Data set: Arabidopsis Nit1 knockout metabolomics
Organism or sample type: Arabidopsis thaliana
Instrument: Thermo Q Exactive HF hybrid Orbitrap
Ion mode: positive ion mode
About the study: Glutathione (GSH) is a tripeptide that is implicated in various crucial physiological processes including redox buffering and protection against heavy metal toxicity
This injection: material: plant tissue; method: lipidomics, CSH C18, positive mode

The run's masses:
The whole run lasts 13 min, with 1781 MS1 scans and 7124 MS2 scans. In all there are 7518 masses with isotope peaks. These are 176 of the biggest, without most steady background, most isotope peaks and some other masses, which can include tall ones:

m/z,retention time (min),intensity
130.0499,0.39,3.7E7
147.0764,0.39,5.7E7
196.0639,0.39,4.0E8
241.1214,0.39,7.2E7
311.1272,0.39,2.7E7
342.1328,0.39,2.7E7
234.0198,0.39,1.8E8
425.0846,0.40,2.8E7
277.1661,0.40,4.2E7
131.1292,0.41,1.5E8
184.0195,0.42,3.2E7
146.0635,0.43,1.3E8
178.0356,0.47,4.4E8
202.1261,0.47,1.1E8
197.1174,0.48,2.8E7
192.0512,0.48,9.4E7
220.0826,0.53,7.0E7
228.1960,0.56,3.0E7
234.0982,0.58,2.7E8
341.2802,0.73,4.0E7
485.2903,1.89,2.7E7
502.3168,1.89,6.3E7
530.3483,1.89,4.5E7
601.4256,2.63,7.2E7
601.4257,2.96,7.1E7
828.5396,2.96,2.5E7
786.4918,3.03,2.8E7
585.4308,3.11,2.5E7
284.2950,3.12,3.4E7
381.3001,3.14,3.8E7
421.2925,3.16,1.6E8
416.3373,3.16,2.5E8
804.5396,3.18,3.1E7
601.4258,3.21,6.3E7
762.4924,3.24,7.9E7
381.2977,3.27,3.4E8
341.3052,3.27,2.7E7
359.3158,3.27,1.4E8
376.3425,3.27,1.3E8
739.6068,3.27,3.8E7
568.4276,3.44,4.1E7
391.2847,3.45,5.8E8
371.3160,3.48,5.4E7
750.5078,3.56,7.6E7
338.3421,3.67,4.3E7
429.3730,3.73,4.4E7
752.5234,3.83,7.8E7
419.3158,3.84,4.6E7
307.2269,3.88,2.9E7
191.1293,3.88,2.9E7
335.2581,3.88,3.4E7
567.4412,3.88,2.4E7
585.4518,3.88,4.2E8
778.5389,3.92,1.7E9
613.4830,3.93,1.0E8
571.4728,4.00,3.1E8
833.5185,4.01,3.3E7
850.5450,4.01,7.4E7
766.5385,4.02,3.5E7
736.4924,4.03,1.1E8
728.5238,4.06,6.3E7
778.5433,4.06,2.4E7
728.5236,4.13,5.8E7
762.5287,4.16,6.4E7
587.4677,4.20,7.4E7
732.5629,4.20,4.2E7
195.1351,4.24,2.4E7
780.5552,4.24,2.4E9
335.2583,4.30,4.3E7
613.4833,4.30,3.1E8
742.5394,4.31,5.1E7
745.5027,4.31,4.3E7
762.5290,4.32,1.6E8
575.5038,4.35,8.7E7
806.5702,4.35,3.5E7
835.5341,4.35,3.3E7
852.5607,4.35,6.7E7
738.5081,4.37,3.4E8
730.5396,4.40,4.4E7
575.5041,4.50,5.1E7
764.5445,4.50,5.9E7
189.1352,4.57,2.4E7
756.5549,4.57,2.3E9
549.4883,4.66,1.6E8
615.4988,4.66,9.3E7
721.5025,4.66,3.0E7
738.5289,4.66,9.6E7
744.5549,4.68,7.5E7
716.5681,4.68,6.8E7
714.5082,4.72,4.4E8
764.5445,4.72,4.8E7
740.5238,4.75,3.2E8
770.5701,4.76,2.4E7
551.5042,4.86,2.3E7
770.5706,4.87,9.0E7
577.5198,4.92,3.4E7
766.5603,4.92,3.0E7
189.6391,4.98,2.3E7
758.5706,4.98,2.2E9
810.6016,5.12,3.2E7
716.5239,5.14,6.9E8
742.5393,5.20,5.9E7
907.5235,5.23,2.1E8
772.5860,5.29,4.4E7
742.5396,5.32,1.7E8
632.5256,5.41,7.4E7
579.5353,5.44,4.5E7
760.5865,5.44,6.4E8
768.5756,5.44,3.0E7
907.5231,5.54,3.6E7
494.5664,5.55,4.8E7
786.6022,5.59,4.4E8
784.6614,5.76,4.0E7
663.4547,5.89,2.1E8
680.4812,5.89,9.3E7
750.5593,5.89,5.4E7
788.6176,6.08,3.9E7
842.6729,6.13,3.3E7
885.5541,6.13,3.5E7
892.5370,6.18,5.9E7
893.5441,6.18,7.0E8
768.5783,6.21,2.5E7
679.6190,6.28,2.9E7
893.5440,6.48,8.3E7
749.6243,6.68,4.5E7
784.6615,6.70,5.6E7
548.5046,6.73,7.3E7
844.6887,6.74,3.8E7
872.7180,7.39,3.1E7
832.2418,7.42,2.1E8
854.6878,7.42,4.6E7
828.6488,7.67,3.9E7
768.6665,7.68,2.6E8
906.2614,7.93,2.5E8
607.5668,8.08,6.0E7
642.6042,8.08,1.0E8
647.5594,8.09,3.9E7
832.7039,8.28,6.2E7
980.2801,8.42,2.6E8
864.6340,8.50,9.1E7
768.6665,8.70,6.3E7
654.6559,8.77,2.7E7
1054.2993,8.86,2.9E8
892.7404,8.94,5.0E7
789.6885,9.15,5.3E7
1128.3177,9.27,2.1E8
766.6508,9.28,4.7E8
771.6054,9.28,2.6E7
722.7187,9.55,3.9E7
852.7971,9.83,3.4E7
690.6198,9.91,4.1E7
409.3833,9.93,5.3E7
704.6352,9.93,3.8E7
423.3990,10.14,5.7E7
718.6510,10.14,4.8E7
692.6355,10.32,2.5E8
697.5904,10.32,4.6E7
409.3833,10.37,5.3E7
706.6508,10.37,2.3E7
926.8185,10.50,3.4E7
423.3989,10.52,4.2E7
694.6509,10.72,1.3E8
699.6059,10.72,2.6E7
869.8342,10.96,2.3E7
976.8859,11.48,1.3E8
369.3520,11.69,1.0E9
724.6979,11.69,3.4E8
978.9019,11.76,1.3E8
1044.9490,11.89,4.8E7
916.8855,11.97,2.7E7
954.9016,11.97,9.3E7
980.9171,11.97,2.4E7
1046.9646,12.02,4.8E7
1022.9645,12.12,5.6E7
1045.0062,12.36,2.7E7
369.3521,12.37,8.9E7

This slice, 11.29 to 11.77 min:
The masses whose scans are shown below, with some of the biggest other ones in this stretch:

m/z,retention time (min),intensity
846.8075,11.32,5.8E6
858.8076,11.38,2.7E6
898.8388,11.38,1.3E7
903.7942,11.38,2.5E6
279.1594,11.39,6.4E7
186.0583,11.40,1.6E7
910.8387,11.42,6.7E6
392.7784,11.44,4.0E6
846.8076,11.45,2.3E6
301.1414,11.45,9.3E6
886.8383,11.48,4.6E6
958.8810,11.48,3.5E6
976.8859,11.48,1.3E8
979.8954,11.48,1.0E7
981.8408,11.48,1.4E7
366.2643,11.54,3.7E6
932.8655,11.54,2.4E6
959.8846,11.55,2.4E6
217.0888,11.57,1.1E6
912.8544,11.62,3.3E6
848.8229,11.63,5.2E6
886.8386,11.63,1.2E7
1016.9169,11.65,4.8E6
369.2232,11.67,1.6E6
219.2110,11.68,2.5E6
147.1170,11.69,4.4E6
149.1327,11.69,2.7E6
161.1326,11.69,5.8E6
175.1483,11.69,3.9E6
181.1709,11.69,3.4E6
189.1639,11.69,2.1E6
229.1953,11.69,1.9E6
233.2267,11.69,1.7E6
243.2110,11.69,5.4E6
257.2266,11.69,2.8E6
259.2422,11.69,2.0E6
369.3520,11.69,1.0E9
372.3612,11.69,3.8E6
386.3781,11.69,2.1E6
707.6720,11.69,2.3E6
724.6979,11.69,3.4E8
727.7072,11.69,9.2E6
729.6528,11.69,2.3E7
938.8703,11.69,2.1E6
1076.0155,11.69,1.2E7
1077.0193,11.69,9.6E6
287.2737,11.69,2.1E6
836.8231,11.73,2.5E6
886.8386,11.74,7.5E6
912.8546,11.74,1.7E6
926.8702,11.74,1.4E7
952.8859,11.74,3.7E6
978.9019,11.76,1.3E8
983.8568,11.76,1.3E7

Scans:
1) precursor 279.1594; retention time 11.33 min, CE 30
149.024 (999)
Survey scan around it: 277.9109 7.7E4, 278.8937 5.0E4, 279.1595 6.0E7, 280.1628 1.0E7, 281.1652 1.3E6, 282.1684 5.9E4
[M+H]+ of C16H22O4; a weak lead is Dibutyl phthalate, CCCCOC(=O)c1ccccc1C(=O)OCCCC or something close to it. (p = 0.61). Likely class: Benzene and substituted derivatives.
Candidates for C16H22O4 [M+H]+, with the chance of each:
- Dibutyl phthalate, CCCCOC(=O)c1ccccc1C(=O)OCCCC, p=0.47
- Diisobutyl phthalate, CC(C)COC(=O)c1ccccc1C(=O)OCC(C)C, p=0.06
- Octyl hydrogen phthalate, CCCCCCCCOC(=O)c1ccccc1C(=O)O, p=0.05
- none of these, p=0.42
Peak assignments:
- 149.024 C8H5O3+

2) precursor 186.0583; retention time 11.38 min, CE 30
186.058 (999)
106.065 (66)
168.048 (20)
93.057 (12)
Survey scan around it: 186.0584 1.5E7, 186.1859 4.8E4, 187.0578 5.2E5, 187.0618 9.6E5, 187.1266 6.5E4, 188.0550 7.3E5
Ion formula probably C8H12NO2S+. The call may need more than this one scan. (p = 0.77).
Peak assignments:
- 93.057 C6H7N+•
- 106.065 C7H8N+
- 168.048 C8H10NOS+
- 186.058 C8H12NO2S+ precursor

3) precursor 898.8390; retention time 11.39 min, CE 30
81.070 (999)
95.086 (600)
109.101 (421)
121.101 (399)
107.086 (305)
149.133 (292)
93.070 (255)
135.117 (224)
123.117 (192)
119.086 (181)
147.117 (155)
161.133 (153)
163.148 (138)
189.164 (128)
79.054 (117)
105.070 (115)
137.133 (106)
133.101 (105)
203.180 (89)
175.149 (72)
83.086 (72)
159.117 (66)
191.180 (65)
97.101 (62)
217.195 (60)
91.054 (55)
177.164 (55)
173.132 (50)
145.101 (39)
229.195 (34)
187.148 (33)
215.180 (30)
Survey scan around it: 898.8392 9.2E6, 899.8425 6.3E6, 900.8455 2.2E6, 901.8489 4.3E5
Ion formula probably C62H108NO2+. (p = 0.50).
Peak assignments:
- 79.054 C6H7+
- 81.070 C6H9+
- 83.086 C6H11+
- 91.054 C7H7+
- 93.070 C7H9+
- 95.086 C7H11+
- 97.101 C7H13+
- 105.070 C8H9+
- 107.086 C8H11+
- 109.101 C8H13+
- 119.086 C9H11+
- 123.117 C9H15+
- 133.101 C10H13+
- 135.117 C10H15+
- 137.133 C10H17+
- 147.117 C11H15+
- 149.133 C11H17+
- 159.117 C12H15+
- 161.133 C12H17+
- 163.148 C12H19+
- 173.132 C13H17+
- 175.149 C13H19+
- 177.164 C13H21+
- 189.164 C14H21+
- 191.180 C14H23+
- 203.180 C15H23+
- 217.195 C16H25+

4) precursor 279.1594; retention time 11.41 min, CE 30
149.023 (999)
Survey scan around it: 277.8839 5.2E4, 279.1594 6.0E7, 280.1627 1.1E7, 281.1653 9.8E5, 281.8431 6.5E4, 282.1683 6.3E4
[M+H]+ of C16H22O4; a weak lead is Dibutyl phthalate, CCCCOC(=O)c1ccccc1C(=O)OCCCC or something close to it. (p = 0.61).
Candidates for C16H22O4 [M+H]+, with the chance of each:
- Dibutyl phthalate, CCCCOC(=O)c1ccccc1C(=O)OCCCC, p=0.48
- Diisobutyl phthalate, CC(C)COC(=O)c1ccccc1C(=O)OCC(C)C, p=0.05
- Octyl hydrogen phthalate, CCCCCCCCOC(=O)c1ccccc1C(=O)O, p=0.04
- Butyl isobutyl phthalate, CCCCOC(=O)c1ccccc1C(=O)OCC(C)C, p=0.04
- none of these, p=0.39
Peak assignments:
- 149.023 C8H5O3+

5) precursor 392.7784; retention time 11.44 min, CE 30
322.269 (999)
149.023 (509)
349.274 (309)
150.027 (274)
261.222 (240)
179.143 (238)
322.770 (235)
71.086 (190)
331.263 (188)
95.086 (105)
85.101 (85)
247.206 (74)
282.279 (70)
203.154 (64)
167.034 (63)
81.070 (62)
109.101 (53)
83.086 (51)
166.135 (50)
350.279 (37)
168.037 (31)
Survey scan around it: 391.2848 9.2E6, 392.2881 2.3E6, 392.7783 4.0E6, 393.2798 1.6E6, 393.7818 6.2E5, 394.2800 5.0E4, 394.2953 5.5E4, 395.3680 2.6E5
Small ions: 109.101 C8H13+, 95.086 C7H11+, 85.101 C6H13+, 83.086 C6H11+, 81.070 C6H9+, 71.086 C5H11+.

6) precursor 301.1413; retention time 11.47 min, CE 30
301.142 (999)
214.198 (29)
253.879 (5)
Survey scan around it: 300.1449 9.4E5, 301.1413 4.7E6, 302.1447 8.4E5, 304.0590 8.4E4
Ion formula C16H22NaO4+; adduct and structure open. This scan alone may not settle the call.

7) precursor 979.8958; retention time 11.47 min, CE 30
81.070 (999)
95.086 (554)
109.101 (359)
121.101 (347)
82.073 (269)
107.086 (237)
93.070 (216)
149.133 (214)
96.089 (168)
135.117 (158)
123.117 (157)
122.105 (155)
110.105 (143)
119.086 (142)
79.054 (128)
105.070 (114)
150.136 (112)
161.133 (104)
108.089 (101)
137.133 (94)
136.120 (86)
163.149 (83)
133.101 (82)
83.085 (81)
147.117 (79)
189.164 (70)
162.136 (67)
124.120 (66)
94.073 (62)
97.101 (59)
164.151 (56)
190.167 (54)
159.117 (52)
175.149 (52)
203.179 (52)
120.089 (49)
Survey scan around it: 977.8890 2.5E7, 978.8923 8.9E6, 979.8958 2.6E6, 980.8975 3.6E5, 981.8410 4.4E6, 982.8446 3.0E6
Small ions: 161.133 C12H17+, 159.117 C12H15+, 149.133 C11H17+, 147.117 C11H15+, 137.133 C10H17+, 135.117 C10H15+, 133.101 C10H13+, 123.117 C9H15+, 119.086 C9H11+, 109.101 C8H13+, 107.086 C8H11+, 105.070 C8H9+, 97.101 C7H13+, 95.086 C7H11+, 93.070 C7H9+, 83.085 C6H11+, 81.070 C6H9+, 79.054 C6H7+.

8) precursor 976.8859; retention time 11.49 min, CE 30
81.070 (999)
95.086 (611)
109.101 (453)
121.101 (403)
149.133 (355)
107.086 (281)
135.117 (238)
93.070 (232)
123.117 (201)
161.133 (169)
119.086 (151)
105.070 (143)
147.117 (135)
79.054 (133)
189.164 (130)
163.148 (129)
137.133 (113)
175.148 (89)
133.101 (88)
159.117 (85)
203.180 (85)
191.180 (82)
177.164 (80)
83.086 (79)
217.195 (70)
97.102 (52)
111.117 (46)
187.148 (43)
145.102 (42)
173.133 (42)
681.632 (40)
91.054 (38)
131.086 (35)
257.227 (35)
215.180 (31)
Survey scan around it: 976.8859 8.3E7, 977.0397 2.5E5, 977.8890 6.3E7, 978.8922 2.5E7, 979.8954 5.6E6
Small ions: 163.148 C12H19+, 161.133 C12H17+, 159.117 C12H15+, 149.133 C11H17+, 147.117 C11H15+, 137.133 C10H17+, 135.117 C10H15+, 133.101 C10H13+, 123.117 C9H15+, 119.086 C9H11+, 109.101 C8H13+, 107.086 C8H11+, 105.070 C8H9+, 97.102 C7H13+, 95.086 C7H11+, 93.070 C7H9+, 83.086 C6H11+, 81.070 C6H9+, 79.054 C6H7+.

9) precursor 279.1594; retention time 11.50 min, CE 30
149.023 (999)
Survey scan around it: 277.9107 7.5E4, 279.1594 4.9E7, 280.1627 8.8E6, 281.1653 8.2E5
[M+H]+ of C16H22O4; a weak lead is Dibutyl phthalate, CCCCOC(=O)c1ccccc1C(=O)OCCCC or something close to it. (p = 0.61). Likely class: Benzene and substituted derivatives.
Candidates for C16H22O4 [M+H]+, with the chance of each:
- Dibutyl phthalate, CCCCOC(=O)c1ccccc1C(=O)OCCCC, p=0.48
- Diisobutyl phthalate, CC(C)COC(=O)c1ccccc1C(=O)OCC(C)C, p=0.06
- Octyl hydrogen phthalate, CCCCCCCCOC(=O)c1ccccc1C(=O)O, p=0.05
- none of these, p=0.41
Peak assignments:
- 149.023 C8H5O3+

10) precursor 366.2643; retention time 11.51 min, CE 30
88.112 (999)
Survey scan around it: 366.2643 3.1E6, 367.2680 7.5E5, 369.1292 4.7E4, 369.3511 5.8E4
Ion formula probably C21H36NO4+. (p = 0.68).
Peak assignments:
- 88.112 C5H14N+

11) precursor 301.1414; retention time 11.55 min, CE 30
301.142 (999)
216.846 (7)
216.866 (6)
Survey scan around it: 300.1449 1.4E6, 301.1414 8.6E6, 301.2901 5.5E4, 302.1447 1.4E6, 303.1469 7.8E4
Ion formula C16H22NaO4+; adduct and structure open. This scan alone may not settle the call.

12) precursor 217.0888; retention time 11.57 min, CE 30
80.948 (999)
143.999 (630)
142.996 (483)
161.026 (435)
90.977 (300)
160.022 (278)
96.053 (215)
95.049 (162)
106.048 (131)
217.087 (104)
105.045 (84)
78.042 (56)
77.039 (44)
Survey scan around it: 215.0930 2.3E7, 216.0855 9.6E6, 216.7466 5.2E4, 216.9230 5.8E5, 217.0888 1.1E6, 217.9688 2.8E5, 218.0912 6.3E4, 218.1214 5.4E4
Mass differences fit C4H8 to 161.026. Small ions: 95.049 C6H7O+.

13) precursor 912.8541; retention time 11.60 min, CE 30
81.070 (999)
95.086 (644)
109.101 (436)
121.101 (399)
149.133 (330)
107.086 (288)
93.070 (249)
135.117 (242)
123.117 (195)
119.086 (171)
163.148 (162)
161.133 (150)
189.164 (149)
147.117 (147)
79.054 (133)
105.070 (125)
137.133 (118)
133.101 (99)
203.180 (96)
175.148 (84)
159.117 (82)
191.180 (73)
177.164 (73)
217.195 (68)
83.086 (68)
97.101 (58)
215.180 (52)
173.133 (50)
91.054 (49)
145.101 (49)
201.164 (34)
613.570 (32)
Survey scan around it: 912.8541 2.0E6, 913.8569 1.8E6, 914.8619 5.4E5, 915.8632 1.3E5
Ion formula probably C63H110NO2+. (p = 0.58).
Candidates for C63H106O2 [M+NH4]+, with the chance of each:
- CCCCCCCCC=CCCCCCCCC(=O)OCC=C(C)CCC=C(C)CCC=C(C)CCC=C(C)CCC=C(C)CCC=C(C)CCC=C(C)CCC=C(C)CCC=C(C)C, p=0.37
- none of these, p=0.63
Peak assignments:
- 79.054 C6H7+
- 81.070 C6H9+
- 83.086 C6H11+
- 91.054 C7H7+
- 93.070 C7H9+
- 95.086 C7H11+
- 97.101 C7H13+
- 105.070 C8H9+
- 107.086 C8H11+
- 109.101 C8H13+
- 119.086 C9H11+
- 123.117 C9H15+
- 133.101 C10H13+
- 135.117 C10H15+
- 137.133 C10H17+
- 145.101 C11H13+
- 147.117 C11H15+
- 149.133 C11H17+
- 159.117 C12H15+
- 161.133 C12H17+
- 163.148 C12H19+
- 173.133 C13H17+
- 175.148 C13H19+
- 177.164 C13H21+
- 189.164 C14H21+
- 191.180 C14H23+
- 203.180 C15H23+
- 215.180 C16H23+
- 217.195 C16H25+

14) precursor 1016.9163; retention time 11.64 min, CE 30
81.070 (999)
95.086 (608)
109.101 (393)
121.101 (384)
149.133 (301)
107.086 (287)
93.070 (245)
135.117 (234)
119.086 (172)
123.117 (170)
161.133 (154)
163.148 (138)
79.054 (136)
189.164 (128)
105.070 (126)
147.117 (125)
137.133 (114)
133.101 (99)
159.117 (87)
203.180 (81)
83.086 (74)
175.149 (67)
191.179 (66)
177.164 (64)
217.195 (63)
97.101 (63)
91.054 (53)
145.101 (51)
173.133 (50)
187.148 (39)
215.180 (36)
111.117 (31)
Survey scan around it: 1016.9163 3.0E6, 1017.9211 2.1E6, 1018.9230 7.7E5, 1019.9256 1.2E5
Small ions: 163.148 C12H19+, 161.133 C12H17+, 159.117 C12H15+, 149.133 C11H17+, 147.117 C11H15+, 145.101 C11H13+, 137.133 C10H17+, 135.117 C10H15+, 133.101 C10H13+, 123.117 C9H15+, 119.086 C9H11+, 109.101 C8H13+, 107.086 C8H11+, 105.070 C8H9+, 97.101 C7H13+, 95.086 C7H11+, 93.070 C7H9+, 91.054 C7H7+, 83.086 C6H11+, 81.070 C6H9+, 79.054 C6H7+.

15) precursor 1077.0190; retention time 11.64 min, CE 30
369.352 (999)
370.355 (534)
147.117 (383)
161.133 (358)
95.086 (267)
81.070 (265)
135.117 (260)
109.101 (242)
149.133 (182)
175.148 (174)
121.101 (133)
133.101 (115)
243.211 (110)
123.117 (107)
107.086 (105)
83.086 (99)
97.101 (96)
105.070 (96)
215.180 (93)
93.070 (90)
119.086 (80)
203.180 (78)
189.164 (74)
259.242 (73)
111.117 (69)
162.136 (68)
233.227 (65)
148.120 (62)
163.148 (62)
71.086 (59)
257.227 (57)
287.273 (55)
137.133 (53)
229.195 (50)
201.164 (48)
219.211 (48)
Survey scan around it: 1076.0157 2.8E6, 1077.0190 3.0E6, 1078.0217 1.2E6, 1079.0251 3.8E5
Small ions: 163.148 C12H19+, 161.133 C12H17+, 149.133 C11H17+, 147.117 C11H15+, 137.133 C10H17+, 135.117 C10H15+, 133.101 C10H13+, 123.117 C9H15+, 119.086 C9H11+, 111.117 C8H15+, 109.101 C8H13+, 107.086 C8H11+, 105.070 C8H9+, 97.101 C7H13+, 95.086 C7H11+, 93.070 C7H9+, 83.086 C6H11+, 81.070 C6H9+, 71.086 C5H11+.

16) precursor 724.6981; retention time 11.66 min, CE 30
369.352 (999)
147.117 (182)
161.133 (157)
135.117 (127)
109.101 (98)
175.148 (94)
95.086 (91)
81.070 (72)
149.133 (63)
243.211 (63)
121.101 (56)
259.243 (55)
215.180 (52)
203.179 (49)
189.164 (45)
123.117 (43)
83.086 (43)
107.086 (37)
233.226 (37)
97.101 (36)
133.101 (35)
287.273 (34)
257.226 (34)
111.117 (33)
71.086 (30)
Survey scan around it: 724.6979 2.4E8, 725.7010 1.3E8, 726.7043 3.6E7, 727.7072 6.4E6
Level 3: CE 22:1 | C49H86O2 | [M+NH4]+.
Peak assignments:
- 81.070 C6H9+
- 83.086 C6H11+
- 95.086 C7H11+
- 109.101 C8H13+
- 123.117 C9H15+
- 135.117 C10H15+
- 147.117 C11H15+
- 149.133 C11H17+
- 161.133 C12H17+
- 175.148 C13H19+
- 189.164 C14H21+
- 203.179 C15H23+
- 215.180 C16H23+
- 243.211 C18H27+
- 259.243 C19H31+
- 369.352 C27H45+

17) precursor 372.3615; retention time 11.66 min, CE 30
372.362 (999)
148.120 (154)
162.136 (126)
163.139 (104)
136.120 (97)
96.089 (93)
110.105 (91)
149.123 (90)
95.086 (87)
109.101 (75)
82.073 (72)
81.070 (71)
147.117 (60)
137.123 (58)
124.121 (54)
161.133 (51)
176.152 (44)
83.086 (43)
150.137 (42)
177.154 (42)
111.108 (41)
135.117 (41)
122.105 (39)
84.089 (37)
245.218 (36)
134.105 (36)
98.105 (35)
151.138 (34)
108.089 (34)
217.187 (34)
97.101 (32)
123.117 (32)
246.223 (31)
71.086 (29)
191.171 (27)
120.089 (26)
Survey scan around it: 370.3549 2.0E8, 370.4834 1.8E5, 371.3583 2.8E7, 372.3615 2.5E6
Small ions: 161.133 C12H17+, 147.117 C11H15+, 135.117 C10H15+, 123.117 C9H15+, 109.101 C8H13+, 97.101 C7H13+, 95.086 C7H11+, 83.086 C6H11+, 81.070 C6H9+, 71.086 C5H11+.

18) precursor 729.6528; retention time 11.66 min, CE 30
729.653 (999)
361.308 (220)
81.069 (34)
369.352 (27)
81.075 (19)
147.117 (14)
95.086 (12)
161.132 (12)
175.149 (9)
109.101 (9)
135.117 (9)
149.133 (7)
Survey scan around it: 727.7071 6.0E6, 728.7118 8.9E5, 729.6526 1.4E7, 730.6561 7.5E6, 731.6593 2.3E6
Elutes with scan 16, and the two masses fit one molecule, C49H86O2, as [M+NH4]+ there and [M+Na]+ here. A weak lead: CE 22:1, C49H86O2, [M+Na]+. (p = 0.69).
Peak assignments:
- 95.086 C7H11+
- 109.101 C8H13+
- 135.117 C10H15+
- 147.117 C11H15+
- 161.132 C12H17+
- 175.149 C13H19+
- 361.308 C22H42NaO2+
- 369.352 C27H45+
- 729.653 C49H86NaO2+ precursor

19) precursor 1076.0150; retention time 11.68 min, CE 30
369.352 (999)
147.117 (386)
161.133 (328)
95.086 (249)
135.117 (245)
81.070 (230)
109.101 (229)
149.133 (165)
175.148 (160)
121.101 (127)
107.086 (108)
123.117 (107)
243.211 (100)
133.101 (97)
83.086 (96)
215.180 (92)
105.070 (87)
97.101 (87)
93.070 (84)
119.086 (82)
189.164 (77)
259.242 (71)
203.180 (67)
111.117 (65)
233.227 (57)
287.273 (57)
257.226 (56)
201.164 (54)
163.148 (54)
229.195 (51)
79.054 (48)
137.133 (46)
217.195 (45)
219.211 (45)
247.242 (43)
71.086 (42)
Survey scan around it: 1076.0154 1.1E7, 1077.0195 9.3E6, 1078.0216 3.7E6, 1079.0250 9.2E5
Small ions: 163.148 C12H19+, 161.133 C12H17+, 149.133 C11H17+, 147.117 C11H15+, 135.117 C10H15+, 133.101 C10H13+, 123.117 C9H15+, 119.086 C9H11+, 111.117 C8H15+, 109.101 C8H13+, 107.086 C8H11+, 105.070 C8H9+, 97.101 C7H13+, 95.086 C7H11+, 93.070 C7H9+, 83.086 C6H11+, 81.070 C6H9+.

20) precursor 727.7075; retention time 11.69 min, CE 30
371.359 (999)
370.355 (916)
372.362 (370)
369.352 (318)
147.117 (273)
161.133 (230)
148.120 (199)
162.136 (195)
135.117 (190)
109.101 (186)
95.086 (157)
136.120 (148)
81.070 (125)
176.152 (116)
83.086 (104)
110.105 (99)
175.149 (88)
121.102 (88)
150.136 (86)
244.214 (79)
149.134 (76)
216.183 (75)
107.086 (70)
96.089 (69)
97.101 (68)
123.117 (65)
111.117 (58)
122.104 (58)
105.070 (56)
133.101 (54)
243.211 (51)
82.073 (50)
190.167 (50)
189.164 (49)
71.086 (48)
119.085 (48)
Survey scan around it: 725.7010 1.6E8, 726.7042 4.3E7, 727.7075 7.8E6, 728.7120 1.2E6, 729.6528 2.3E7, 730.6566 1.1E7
Small ions: 161.133 C12H17+, 147.117 C11H15+, 135.117 C10H15+, 133.101 C10H13+, 123.117 C9H15+, 111.117 C8H15+, 109.101 C8H13+, 107.086 C8H11+, 105.070 C8H9+, 97.101 C7H13+, 95.086 C7H11+, 83.086 C6H11+, 81.070 C6H9+.

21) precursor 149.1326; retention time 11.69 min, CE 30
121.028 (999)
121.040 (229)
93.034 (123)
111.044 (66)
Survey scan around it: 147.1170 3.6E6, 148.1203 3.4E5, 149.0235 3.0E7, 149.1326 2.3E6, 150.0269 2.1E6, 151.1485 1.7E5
Ion formula C11H17+; adduct and structure open. This scan alone may not settle the call. The spectrum may be mixed.

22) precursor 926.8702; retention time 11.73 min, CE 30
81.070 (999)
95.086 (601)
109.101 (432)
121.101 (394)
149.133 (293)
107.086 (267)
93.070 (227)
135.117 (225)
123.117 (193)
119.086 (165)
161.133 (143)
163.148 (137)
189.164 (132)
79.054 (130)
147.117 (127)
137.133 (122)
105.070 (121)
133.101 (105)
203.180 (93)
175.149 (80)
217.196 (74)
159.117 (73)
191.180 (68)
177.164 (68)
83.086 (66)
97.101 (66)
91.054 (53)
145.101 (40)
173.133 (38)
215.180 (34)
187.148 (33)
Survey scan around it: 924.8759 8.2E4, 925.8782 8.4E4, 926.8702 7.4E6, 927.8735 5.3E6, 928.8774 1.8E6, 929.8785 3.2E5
Small ions: 163.148 C12H19+, 161.133 C12H17+, 159.117 C12H15+, 149.133 C11H17+, 147.117 C11H15+, 137.133 C10H17+, 135.117 C10H15+, 133.101 C10H13+, 123.117 C9H15+, 119.086 C9H11+, 109.101 C8H13+, 107.086 C8H11+, 105.070 C8H9+, 97.101 C7H13+, 95.086 C7H11+, 93.070 C7H9+, 91.054 C7H7+, 83.086 C6H11+, 81.070 C6H9+, 79.054 C6H7+.

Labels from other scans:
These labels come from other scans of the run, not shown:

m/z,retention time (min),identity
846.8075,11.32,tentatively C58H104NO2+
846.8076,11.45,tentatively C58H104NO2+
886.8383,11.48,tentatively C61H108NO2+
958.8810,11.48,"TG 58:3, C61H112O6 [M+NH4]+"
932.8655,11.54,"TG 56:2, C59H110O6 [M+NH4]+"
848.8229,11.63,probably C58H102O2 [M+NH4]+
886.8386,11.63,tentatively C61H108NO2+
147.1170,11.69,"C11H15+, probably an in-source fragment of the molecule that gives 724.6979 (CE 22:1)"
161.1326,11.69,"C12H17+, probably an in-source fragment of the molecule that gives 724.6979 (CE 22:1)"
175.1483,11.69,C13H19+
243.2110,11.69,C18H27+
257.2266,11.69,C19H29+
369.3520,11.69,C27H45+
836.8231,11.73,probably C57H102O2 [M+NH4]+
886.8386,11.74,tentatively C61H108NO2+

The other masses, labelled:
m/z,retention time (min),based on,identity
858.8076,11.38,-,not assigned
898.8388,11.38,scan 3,tentatively C62H108NO2+
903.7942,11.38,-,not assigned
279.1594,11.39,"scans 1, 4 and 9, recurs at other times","tentatively Dibutyl phthalate or an isomer, C16H22O4 [M+H]+, usually a lab contaminant (perhaps background, or a peak's tail)"
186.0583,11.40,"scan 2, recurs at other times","tentatively C8H12NO2S+ (perhaps background, or a peak's tail)"
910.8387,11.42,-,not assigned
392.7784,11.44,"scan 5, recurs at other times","not assigned (perhaps background, or a peak's tail)"
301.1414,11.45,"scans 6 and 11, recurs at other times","probably C16H22NaO4+ (perhaps background, or a peak's tail)"
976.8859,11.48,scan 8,not assigned
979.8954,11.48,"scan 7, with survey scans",probably an isotope peak of 976.8859
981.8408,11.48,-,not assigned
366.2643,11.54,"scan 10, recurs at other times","tentatively C21H36NO4+ (perhaps background, or a peak's tail)"
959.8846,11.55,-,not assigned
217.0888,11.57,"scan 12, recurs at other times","not assigned (perhaps background, or a peak's tail)"
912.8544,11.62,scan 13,tentatively C63H110NO2+
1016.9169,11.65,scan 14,not assigned
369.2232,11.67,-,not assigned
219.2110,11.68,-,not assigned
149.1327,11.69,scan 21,probably C11H17+ (the spectrum may be mixed)
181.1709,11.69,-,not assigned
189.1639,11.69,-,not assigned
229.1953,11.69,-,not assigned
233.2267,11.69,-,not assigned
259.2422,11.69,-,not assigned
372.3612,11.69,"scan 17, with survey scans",probably an isotope peak of 369.3520
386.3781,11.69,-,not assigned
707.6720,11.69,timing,probably [M+H]+ of the molecule that gives 724.6979 (CE 22:1)
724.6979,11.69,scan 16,"CE 22:1, C49H86O2 [M+NH4]+"
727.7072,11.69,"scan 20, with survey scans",probably an isotope peak of 724.6979
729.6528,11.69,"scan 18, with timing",probably [M+Na]+ of the molecule that gives 724.6979 (CE 22:1)
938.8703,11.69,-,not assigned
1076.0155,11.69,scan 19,not assigned
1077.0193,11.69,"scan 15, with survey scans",probably an isotope peak of 1076.0155
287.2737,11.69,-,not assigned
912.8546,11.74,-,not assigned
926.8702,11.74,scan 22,not assigned
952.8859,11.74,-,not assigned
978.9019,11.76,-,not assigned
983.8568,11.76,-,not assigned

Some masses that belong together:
- At 11.69 min, 5 masses probably come from one molecule, CE 22:1 (C49H86O2): 724.6979 [M+NH4]+, 707.6720 [M+H]+, 729.6528 [M+Na]+, 147.1170 fragment and 161.1326 fragment.